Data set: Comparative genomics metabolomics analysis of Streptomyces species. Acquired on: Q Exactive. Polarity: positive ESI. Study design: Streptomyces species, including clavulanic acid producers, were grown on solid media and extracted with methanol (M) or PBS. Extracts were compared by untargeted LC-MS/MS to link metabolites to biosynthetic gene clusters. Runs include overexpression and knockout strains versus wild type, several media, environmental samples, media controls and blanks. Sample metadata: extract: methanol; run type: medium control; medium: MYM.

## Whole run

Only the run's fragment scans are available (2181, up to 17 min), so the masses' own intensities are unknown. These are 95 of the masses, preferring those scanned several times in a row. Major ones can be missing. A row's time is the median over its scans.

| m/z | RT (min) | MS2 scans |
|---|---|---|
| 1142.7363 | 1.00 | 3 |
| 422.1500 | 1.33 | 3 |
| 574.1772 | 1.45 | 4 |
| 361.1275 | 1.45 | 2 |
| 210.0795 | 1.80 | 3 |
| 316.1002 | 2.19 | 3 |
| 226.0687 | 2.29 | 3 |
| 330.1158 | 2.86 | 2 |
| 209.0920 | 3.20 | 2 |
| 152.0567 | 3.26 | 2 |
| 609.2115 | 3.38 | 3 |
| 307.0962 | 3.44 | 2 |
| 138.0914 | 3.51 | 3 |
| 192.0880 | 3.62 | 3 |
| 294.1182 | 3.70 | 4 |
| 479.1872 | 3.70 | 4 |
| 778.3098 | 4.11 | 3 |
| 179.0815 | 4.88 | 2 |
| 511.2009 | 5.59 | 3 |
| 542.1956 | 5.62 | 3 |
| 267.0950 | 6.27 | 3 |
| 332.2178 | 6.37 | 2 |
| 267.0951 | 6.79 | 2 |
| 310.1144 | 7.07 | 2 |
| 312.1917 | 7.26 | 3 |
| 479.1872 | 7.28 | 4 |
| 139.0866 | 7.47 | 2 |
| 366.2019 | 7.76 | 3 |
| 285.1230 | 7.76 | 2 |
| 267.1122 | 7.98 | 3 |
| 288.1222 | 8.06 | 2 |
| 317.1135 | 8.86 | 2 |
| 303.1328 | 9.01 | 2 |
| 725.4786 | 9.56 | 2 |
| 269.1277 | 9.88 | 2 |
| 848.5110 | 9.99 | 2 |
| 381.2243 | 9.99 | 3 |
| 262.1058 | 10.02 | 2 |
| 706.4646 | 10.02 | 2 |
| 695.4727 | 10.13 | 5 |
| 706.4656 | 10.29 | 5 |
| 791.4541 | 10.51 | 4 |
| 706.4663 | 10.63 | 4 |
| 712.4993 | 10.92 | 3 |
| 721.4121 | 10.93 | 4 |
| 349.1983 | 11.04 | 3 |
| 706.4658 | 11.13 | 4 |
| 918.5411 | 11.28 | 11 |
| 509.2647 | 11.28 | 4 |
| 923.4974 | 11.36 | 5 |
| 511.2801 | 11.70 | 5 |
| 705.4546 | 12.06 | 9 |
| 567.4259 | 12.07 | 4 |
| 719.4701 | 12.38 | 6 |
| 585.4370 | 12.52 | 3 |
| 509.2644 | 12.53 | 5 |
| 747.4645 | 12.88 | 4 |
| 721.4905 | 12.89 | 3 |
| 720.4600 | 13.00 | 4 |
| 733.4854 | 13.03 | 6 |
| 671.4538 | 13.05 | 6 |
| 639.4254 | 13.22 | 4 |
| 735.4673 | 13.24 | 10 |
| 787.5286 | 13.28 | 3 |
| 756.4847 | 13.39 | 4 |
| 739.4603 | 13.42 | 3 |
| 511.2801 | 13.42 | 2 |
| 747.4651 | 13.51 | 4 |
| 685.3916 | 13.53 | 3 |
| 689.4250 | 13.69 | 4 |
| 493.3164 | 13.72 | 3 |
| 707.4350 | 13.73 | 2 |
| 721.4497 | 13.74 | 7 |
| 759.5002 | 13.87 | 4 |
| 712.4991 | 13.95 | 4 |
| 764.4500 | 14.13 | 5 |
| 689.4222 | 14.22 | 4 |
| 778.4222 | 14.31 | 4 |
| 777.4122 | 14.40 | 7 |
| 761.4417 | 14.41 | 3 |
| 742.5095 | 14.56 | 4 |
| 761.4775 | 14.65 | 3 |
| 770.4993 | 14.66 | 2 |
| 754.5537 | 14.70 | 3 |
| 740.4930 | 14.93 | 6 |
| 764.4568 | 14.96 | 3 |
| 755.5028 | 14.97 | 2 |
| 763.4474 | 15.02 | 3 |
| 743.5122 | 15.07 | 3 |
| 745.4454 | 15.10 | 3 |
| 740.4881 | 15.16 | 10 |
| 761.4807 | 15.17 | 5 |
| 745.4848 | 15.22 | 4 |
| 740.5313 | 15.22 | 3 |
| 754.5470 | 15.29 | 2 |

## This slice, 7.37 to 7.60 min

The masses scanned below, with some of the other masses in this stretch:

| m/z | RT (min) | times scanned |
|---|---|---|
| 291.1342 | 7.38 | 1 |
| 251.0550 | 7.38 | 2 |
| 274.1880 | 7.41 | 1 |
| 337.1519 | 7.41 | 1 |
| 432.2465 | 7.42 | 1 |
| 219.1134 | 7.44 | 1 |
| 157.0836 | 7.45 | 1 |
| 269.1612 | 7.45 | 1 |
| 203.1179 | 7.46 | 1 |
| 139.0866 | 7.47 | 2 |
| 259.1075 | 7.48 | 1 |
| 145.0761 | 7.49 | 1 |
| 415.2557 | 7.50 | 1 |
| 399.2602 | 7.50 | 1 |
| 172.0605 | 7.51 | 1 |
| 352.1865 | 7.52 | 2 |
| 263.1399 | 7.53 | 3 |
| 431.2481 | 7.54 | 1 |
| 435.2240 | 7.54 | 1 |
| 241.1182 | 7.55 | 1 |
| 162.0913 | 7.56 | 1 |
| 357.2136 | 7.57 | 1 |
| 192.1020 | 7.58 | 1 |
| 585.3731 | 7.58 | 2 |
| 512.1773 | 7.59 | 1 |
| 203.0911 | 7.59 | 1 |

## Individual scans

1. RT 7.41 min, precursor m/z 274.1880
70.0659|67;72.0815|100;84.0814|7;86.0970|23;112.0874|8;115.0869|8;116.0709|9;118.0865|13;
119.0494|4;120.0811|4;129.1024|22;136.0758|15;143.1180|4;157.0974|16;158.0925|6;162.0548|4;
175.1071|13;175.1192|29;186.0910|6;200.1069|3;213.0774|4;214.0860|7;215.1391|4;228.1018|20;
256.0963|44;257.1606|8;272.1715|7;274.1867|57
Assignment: Likely formula C11H23N5O3 ([M+H]+, ion C11H24N5O3+). (p = 0.94). Class: Carboxylic acids and derivatives.
Peak formulas, by exact mass:
- 70.0659: C4H8N+
- 72.0815: C4H10N+
- 84.0814: C5H10N+
- 86.0970: C5H12N+
- 112.0874: C5H10N3+
- 115.0869: C5H11N2O+
- 116.0709: C5H10NO2+
- 118.0865: C5H12NO2+
- 120.0811: C8H10N+
- 129.1024: C6H13N2O+
- 136.0758: C8H10NO+
- 143.1180: C7H15N2O+
- 157.0974: C7H13N2O2+
- 158.0925: C6H12N3O2+
- 175.1192: C6H15N4O2+ (loss of C5H9NO)
- 215.1391: C10H19N2O3+ (loss of CH5N3)
- 257.1606: C11H21N4O3+ (loss of NH3)
- 274.1867: C11H24N5O3+ precursor

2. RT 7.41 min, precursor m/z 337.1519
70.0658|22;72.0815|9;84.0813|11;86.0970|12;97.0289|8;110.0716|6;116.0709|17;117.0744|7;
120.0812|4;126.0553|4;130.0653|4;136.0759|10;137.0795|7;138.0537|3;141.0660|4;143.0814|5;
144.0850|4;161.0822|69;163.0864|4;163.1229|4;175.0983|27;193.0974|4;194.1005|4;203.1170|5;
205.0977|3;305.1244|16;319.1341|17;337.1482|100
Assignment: Precursor loses C6H10O5 to 175.0983. Fragments with one fitting formula: 163.1229 C10H15N2+, 163.0864 C9H11N2O+, 161.0822 C8H9N4+, 143.0814 C6H11N2O2+, 141.0660 C6H9N2O2+, 136.0759 C8H10NO+, 130.0653 C9H8N+, 126.0553 C6H8NO2+, 120.0812 C8H10N+, 116.0709 C5H10NO2+, 110.0716 C5H8N3+, 97.0289 C5H5O2+, 86.0970 C5H12N+, 84.0813 C5H10N+. Often a marker: 86.0970 (leucine or isoleucine immonium), 84.0813 (lysine or pipecolate immonium); isomers are possible. Formula: undetermined. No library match.

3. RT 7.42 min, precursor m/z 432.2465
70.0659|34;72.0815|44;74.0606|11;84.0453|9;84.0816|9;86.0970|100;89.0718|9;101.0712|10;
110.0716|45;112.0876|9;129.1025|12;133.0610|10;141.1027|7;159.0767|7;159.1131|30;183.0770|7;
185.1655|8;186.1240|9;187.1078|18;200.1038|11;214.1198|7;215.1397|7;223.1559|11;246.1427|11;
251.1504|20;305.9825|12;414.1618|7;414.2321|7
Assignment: Fragments with one fitting formula: 159.1131 C7H15N2O2+, 159.0767 C6H11N2O3+, 141.1027 C7H13N2O+, 129.1025 C6H13N2O+, 112.0876 C5H10N3+, 110.0716 C5H8N3+, 101.0712 C4H9N2O+, 86.0970 C5H12N+, 74.0606 C3H8NO+. Often a marker: 110.0716 (histidine immonium), 86.0970 (leucine or isoleucine immonium); isomers are possible. Formula: undetermined. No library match.

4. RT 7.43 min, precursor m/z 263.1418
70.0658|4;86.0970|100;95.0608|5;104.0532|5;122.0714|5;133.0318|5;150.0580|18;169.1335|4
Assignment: Likely formula C11H22N2O3S ([M+H]+, ion C11H23N2O3S+). (p = 0.92). Class: Carboxylic acids and derivatives.
Peak formulas, by exact mass:
- 86.0970: C5H12N+
- 95.0608: C5H7N2+
- 104.0532: C4H10NS+
- 133.0318: C5H9O2S+
- 150.0580: C5H12NO2S+
Chance of each structure for C11H22N2O3S [M+H]+:
- Leu-met, CSCCC(NC(=O)C(N)CC(C)C)C(=O)O (0.17)
- H-Ile-Met-OH, CCC(C)C(N)C(=O)NC(CCSC)C(=O)O (0.07)
- something else (0.76)

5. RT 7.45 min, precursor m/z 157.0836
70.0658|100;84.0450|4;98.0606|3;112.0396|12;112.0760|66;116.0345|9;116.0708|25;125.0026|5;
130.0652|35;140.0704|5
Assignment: Fragments with one fitting formula: 116.0708 C5H10NO2+, 112.0760 C6H10NO+, 112.0396 C5H6NO2+. Formula: undetermined. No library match.

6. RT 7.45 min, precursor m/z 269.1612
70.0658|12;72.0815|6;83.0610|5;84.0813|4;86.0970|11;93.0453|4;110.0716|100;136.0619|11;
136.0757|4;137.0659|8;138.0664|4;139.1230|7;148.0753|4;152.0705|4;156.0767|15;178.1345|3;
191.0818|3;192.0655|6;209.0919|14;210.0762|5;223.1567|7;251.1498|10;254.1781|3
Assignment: Tentative: Histidinyl-Isoleucine (C12H20N4O3, [M+H]+), CCC(C)C(NC(=O)C(N)Cc1c[nH]cn1)C(=O)O, or a close isomer. Alternative with the same formula: Histidinyl-Leucine (CC(C)CC(NC(=O)C(N)Cc1c[nH]cn1)C(=O)O). Belongs to Carboxylic acids and derivatives.
Peak formulas, by exact mass:
- 70.0658: C4H8N+
- 72.0815: C4H10N+
- 83.0610: C4H7N2+
- 84.0813: C5H10N+
- 86.0970: C5H12N+
- 93.0453: C5H5N2+
- 110.0716: C5H8N3+
- 136.0757: C8H10NO+
- 156.0767: C6H10N3O2+
- 178.1345: C10H16N3+ (loss of C2H5NO3)
- 223.1567: C11H19N4O+ (loss of CH2O2)
- 251.1498: C12H19N4O2+ (loss of H2O)

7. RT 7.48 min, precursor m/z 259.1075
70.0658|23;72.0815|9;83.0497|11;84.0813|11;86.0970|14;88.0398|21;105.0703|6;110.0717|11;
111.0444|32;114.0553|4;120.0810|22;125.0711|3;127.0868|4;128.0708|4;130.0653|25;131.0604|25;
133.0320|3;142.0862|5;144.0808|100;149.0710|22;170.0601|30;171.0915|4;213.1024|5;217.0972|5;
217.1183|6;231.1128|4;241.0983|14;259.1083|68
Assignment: Likely formula C14H14N2O3 ([M+H]+, ion C14H15N2O3+). (p = 0.81).
Peak formulas, by exact mass:
- 70.0658: C4H8N+
- 72.0815: C4H10N+
- 83.0497: C5H7O+
- 84.0813: C5H10N+
- 88.0398: C3H6NO2+
- 105.0703: C8H9+
- 111.0444: C6H7O2+
- 120.0810: C8H10N+
- 128.0708: C6H10NO2+
- 130.0653: C9H8N+
- 131.0604: C8H7N2+
- 144.0808: C10H10N+
- 149.0710: C8H9N2O+
- 170.0601: C11H8NO+ (loss of C3H7NO2)
- 213.1024: C13H13N2O+ (loss of CH2O2)
- 217.0972: C12H13N2O2+ (loss of C2H2O)
- 231.1128: C13H15N2O2+ (loss of CO)
- 241.0983: C14H13N2O2+ (loss of H2O)
- 259.1083: C14H15N2O3+ precursor

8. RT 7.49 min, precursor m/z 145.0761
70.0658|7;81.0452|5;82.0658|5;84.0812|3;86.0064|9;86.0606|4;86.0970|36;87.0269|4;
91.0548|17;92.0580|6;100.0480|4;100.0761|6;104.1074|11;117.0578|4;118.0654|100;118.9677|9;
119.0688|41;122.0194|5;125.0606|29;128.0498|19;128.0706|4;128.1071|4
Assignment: Likely formula C9H8N2 ([M+H]+, ion C9H9N2+). (p = 0.95).
Peak formulas, by exact mass:
- 81.0452: C4H5N2+ (loss of C5H4)
- 91.0548: C7H7+ (loss of C2H2N2)
- 118.0654: C8H8N+ (loss of HCN)
- 128.0498: C9H6N+ (loss of NH3)

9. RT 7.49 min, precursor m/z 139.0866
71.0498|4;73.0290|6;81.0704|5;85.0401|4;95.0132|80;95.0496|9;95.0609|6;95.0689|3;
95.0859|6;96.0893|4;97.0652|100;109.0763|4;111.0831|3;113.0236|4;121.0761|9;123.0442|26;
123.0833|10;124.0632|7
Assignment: Best ion formula, uncertain: C7H11N2O+. Some main peaks are unassigned, so the spectrum may be mixed.

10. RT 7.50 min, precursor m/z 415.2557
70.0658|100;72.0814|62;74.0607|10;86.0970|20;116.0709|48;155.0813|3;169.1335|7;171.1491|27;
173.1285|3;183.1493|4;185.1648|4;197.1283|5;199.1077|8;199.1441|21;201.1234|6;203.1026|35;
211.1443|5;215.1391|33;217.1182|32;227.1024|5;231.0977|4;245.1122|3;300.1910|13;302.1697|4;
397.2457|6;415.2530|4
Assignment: Likely formula C19H34N4O6 ([M+H]+, ion C19H35N4O6+). (p = 0.94).
Peak formulas, by exact mass:
- 70.0658: C4H8N+
- 72.0814: C4H10N+
- 74.0607: C3H8NO+
- 86.0970: C5H12N+
- 116.0709: C5H10NO2+
- 169.1335: C9H17N2O+
- 171.1491: C9H19N2O+
- 185.1648: C10H21N2O+
- 197.1283: C10H17N2O2+
- 199.1077: C9H15N2O3+
- 199.1441: C10H19N2O2+
- 201.1234: C9H17N2O3+
- 203.1026: C8H15N2O4+
- 211.1443: C11H19N2O2+
- 215.1391: C10H19N2O3+
- 217.1182: C9H17N2O4+
- 227.1024: C10H15N2O4+
- 231.0977: C9H15N2O5+
- 397.2457: C19H33N4O5+ (loss of H2O)
- 415.2530: C19H35N4O6+ precursor

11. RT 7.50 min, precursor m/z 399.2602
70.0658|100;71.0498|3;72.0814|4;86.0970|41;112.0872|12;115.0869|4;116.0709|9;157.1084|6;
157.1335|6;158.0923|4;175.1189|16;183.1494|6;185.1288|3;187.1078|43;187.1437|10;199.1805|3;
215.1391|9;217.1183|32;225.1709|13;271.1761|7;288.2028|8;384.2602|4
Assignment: Likely formula C19H34N4O5 ([M+H]+, ion C19H35N4O5+). (p = 0.80).
Peak formulas, by exact mass:
- 70.0658: C4H8N+
- 86.0970: C5H12N+
- 112.0872: C5H10N3+
- 115.0869: C5H11N2O+
- 116.0709: C5H10NO2+
- 157.1084: C6H13N4O+
- 157.1335: C8H17N2O+
- 175.1189: C6H15N4O2+
- 183.1494: C10H19N2O+
- 187.1078: C8H15N2O3+
- 187.1437: C9H19N2O2+
- 215.1391: C10H19N2O3+
- 217.1183: C9H17N2O4+
- 225.1709: C11H21N4O+
- 271.1761: C12H23N4O3+

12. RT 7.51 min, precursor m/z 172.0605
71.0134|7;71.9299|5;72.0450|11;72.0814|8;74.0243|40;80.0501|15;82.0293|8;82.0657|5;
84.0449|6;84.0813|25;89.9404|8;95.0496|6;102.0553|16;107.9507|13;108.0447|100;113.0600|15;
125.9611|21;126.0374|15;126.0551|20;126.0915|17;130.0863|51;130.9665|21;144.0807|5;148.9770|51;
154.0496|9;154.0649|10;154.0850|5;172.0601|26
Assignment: Likely formula C7H9NO4 ([M+H]+, ion C7H10NO4+). (p = 0.84).
Peak formulas, by exact mass:
- 71.0134: C3H3O2+
- 72.0450: C3H6NO+
- 72.0814: C4H10N+ (loss of C3O4)
- 74.0243: C2H4NO2+ (loss of C5H6O2)
- 80.0501: C5H6N+ (loss of C2H4O4)
- 82.0293: C4H4NO+ (loss of C3H6O3)
- 82.0657: C5H8N+ (loss of C2H2O4)
- 84.0449: C4H6NO+ (loss of C3H4O3)
- 84.0813: C5H10N+ (loss of C2O4)
- 95.0496: C6H7O+ (loss of CH3NO3)
- 102.0553: C4H8NO2+ (loss of C3H2O2)
- 108.0447: C6H6NO+ (loss of CH2O2 + H2O)
- 113.0600: C6H9O2+ (loss of CHNO2)
- 126.0551: C6H8NO2+ (loss of CH2O2)
- 154.0496: C7H8NO3+ (loss of H2O)
- 172.0601: C7H10NO4+ precursor

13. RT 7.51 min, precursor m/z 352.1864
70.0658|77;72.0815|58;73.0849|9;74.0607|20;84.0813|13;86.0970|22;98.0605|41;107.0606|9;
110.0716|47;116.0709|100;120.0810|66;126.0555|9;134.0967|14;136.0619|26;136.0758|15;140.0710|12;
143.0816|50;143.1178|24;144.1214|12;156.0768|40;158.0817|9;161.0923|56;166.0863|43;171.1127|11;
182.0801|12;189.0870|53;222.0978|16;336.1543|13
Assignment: Likely formula C17H25N3O5 ([M+H]+, ion C17H26N3O5+). (p = 0.81).
Peak formulas, by exact mass:
- 70.0658: C4H8N+
- 72.0815: C4H10N+
- 74.0607: C3H8NO+
- 84.0813: C5H10N+
- 86.0970: C5H12N+
- 98.0605: C5H8NO+
- 107.0606: C6H7N2+
- 110.0716: C5H8N3+
- 116.0709: C5H10NO2+
- 120.0810: C8H10N+
- 126.0555: C6H8NO2+
- 134.0967: C9H12N+
- 136.0758: C8H10NO+
- 140.0710: C7H10NO2+
- 143.0816: C6H11N2O2+
- 143.1178: C7H15N2O+
- 156.0768: C6H10N3O2+
- 161.0923: C6H13N2O3+
- 166.0863: C9H12NO2+
- 171.1127: C8H15N2O2+
- 189.0870: C7H13N2O4+

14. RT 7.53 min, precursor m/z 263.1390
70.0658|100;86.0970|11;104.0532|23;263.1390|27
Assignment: Likely Prolylyphenylalanine, O=C(O)C(Cc1ccccc1)NC(=O)C1CCCN1 or a close isomer (C14H18N2O3, [M+H]+). This scan alone may not settle the call. (p = 0.72).
Peak formulas, by exact mass:
- 70.0658: C4H8N+
- 86.0970: C5H12N+
- 263.1390: C14H19N2O3+ precursor

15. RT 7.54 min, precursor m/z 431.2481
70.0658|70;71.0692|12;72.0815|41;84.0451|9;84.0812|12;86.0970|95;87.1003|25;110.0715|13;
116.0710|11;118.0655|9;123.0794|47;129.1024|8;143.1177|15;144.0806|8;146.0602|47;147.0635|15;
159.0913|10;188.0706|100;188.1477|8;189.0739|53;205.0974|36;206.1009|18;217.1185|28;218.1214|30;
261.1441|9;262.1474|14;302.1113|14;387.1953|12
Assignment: Best ion formula, uncertain: C19H35N4O7+. This scan alone may not settle the call. (p = 0.62).
Peak formulas, by exact mass:
- 70.0658: C4H8N+
- 72.0815: C4H10N+
- 84.0451: C4H6NO+
- 84.0812: C5H10N+
- 86.0970: C5H12N+
- 110.0715: C5H8N3+
- 116.0710: C5H10NO2+
- 118.0655: C8H8N+
- 123.0794: C6H9N3+•
- 129.1024: C6H13N2O+
- 143.1177: C7H15N2O+
- 144.0806: C10H10N+
- 146.0602: C9H8NO+
- 159.0913: C10H11N2+
- 188.0706: C11H10NO2+
- 205.0974: C11H13N2O2+
- 217.1185: C9H17N2O4+
- 261.1441: C11H21N2O5+
- 302.1113: C12H18N2O7+•

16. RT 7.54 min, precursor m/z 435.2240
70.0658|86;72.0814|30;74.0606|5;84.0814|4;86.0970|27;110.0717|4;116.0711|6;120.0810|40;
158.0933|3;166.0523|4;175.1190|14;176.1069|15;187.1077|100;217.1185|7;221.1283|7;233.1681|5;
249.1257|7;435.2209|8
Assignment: Likely formula C21H30N4O6 ([M+H]+, ion C21H31N4O6+). (p = 0.95). Class: Polypeptides.
Peak formulas, by exact mass:
- 70.0658: C4H8N+
- 72.0814: C4H10N+
- 74.0606: C3H8NO+
- 86.0970: C5H12N+
- 116.0711: C5H10NO2+
- 120.0810: C8H10N+
- 175.1190: C6H15N4O2+
- 176.1069: C11H14NO+
- 187.1077: C8H15N2O3+
- 217.1185: C9H17N2O4+
- 221.1283: C12H17N2O2+
- 435.2209: C21H31N4O6+ precursor
Chance of each structure for C21H30N4O6 [M+H]+:
- CC(NC(=O)C1CCCN1C(=O)C(Cc1ccccc1)NC(=O)C(N)C(C)O)C(=O)O (in silico) (0.11)
- CC(NC(=O)C1CCCN1C(=O)C(NC(=O)C(N)Cc1ccccc1)C(C)O)C(=O)O (in silico) (0.05)
- something else (0.84)

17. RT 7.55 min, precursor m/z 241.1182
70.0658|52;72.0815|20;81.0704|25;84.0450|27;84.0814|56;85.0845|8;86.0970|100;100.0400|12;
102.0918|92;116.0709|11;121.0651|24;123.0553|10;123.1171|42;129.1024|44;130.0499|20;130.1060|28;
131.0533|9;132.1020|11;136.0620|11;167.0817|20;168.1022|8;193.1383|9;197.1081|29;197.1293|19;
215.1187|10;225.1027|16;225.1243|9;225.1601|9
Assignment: Best ion formula, uncertain: C11H17N2O4+. (p = 0.79).
Peak formulas, by exact mass:
- 70.0658: C4H8N+
- 72.0815: C4H10N+
- 81.0704: C6H9+
- 84.0450: C4H6NO+
- 84.0814: C5H10N+
- 86.0970: C5H12N+
- 100.0400: C4H6NO2+
- 102.0918: C5H12NO+
- 116.0709: C5H10NO2+
- 121.0651: C8H9O+
- 123.0553: C6H7N2O+
- 123.1171: C9H15+
- 129.1024: C6H13N2O+
- 130.0499: C5H8NO3+
- 132.1020: C6H14NO2+
- 167.0817: C8H11N2O2+ (loss of C3H6O2)
- 168.1022: C9H14NO2+ (loss of C2H3NO2)
- 197.1293: C10H17N2O2+ (loss of CO2)

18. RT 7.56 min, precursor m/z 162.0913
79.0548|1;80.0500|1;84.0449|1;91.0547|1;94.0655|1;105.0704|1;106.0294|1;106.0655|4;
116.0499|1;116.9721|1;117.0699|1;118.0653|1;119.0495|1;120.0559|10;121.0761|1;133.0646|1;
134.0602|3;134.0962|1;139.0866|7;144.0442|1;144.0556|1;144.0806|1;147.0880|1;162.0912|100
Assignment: Best ion formula, uncertain: C10H12NO+.

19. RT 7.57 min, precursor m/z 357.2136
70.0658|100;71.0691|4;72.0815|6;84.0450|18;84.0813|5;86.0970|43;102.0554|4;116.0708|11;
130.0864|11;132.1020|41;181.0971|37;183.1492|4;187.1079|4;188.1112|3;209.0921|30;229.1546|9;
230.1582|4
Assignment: Likely formula C16H28N4O5 ([M+H]+, ion C16H29N4O5+). (p = 0.95). Class: Carboxylic acids and derivatives.
Peak formulas, by exact mass:
- 70.0658: C4H8N+
- 72.0815: C4H10N+
- 84.0450: C4H6NO+
- 84.0813: C5H10N+
- 86.0970: C5H12N+
- 102.0554: C4H8NO2+
- 116.0708: C5H10NO2+
- 130.0864: C6H12NO2+
- 132.1020: C6H14NO2+
- 181.0971: C9H13N2O2+
- 183.1492: C10H19N2O+
- 209.0921: C10H13N2O3+
- 229.1546: C11H21N2O3+
Chance of each structure for C16H28N4O5 [M+H]+:
- Gln-Leu-Pro, CC(C)CC(NC(=O)C(N)CCC(N)=O)C(=O)N1CCCC1C(=O)O (0.12)
- Gln-Ile-Pro, CCC(C)C(NC(=O)C(N)CCC(N)=O)C(=O)N1CCCC1C(=O)O (0.08)
- something else (0.80)

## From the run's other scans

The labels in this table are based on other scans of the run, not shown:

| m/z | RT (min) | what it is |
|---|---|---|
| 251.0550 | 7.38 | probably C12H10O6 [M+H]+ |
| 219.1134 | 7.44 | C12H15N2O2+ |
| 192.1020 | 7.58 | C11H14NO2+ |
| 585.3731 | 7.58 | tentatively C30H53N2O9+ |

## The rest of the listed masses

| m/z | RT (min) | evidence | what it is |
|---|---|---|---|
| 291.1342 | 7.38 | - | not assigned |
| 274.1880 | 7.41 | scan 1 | probably C11H23N5O3 [M+H]+ |
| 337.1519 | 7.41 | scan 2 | not assigned |
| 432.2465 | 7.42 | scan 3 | not assigned |
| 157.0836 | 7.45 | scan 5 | not assigned |
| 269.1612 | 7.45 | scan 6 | tentatively Histidinyl-Isoleucine or an isomer, C12H20N4O3 [M+H]+ |
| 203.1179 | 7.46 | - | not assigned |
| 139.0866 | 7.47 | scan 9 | tentatively C7H11N2O+ (the spectrum may be mixed) |
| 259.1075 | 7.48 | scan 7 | probably C14H14N2O3 [M+H]+ |
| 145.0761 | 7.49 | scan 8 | probably C9H8N2 [M+H]+ |
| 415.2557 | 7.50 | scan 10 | probably C19H34N4O6 [M+H]+ |
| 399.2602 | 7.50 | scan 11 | probably C19H34N4O5 [M+H]+ |
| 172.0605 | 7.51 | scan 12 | probably C7H9NO4 [M+H]+ |
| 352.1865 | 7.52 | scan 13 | probably C17H25N3O5 [M+H]+ |
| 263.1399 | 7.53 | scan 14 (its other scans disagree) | likely Prolylyphenylalanine or an isomer, C14H18N2O3 [M+H]+ |
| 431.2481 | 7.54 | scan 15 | tentatively C19H35N4O7+ |
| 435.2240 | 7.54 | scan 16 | probably C21H30N4O6 [M+H]+ |
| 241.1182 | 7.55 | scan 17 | tentatively C11H17N2O4+ |
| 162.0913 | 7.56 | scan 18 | tentatively C10H12NO+ |
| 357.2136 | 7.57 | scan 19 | probably C16H28N4O5 [M+H]+ |
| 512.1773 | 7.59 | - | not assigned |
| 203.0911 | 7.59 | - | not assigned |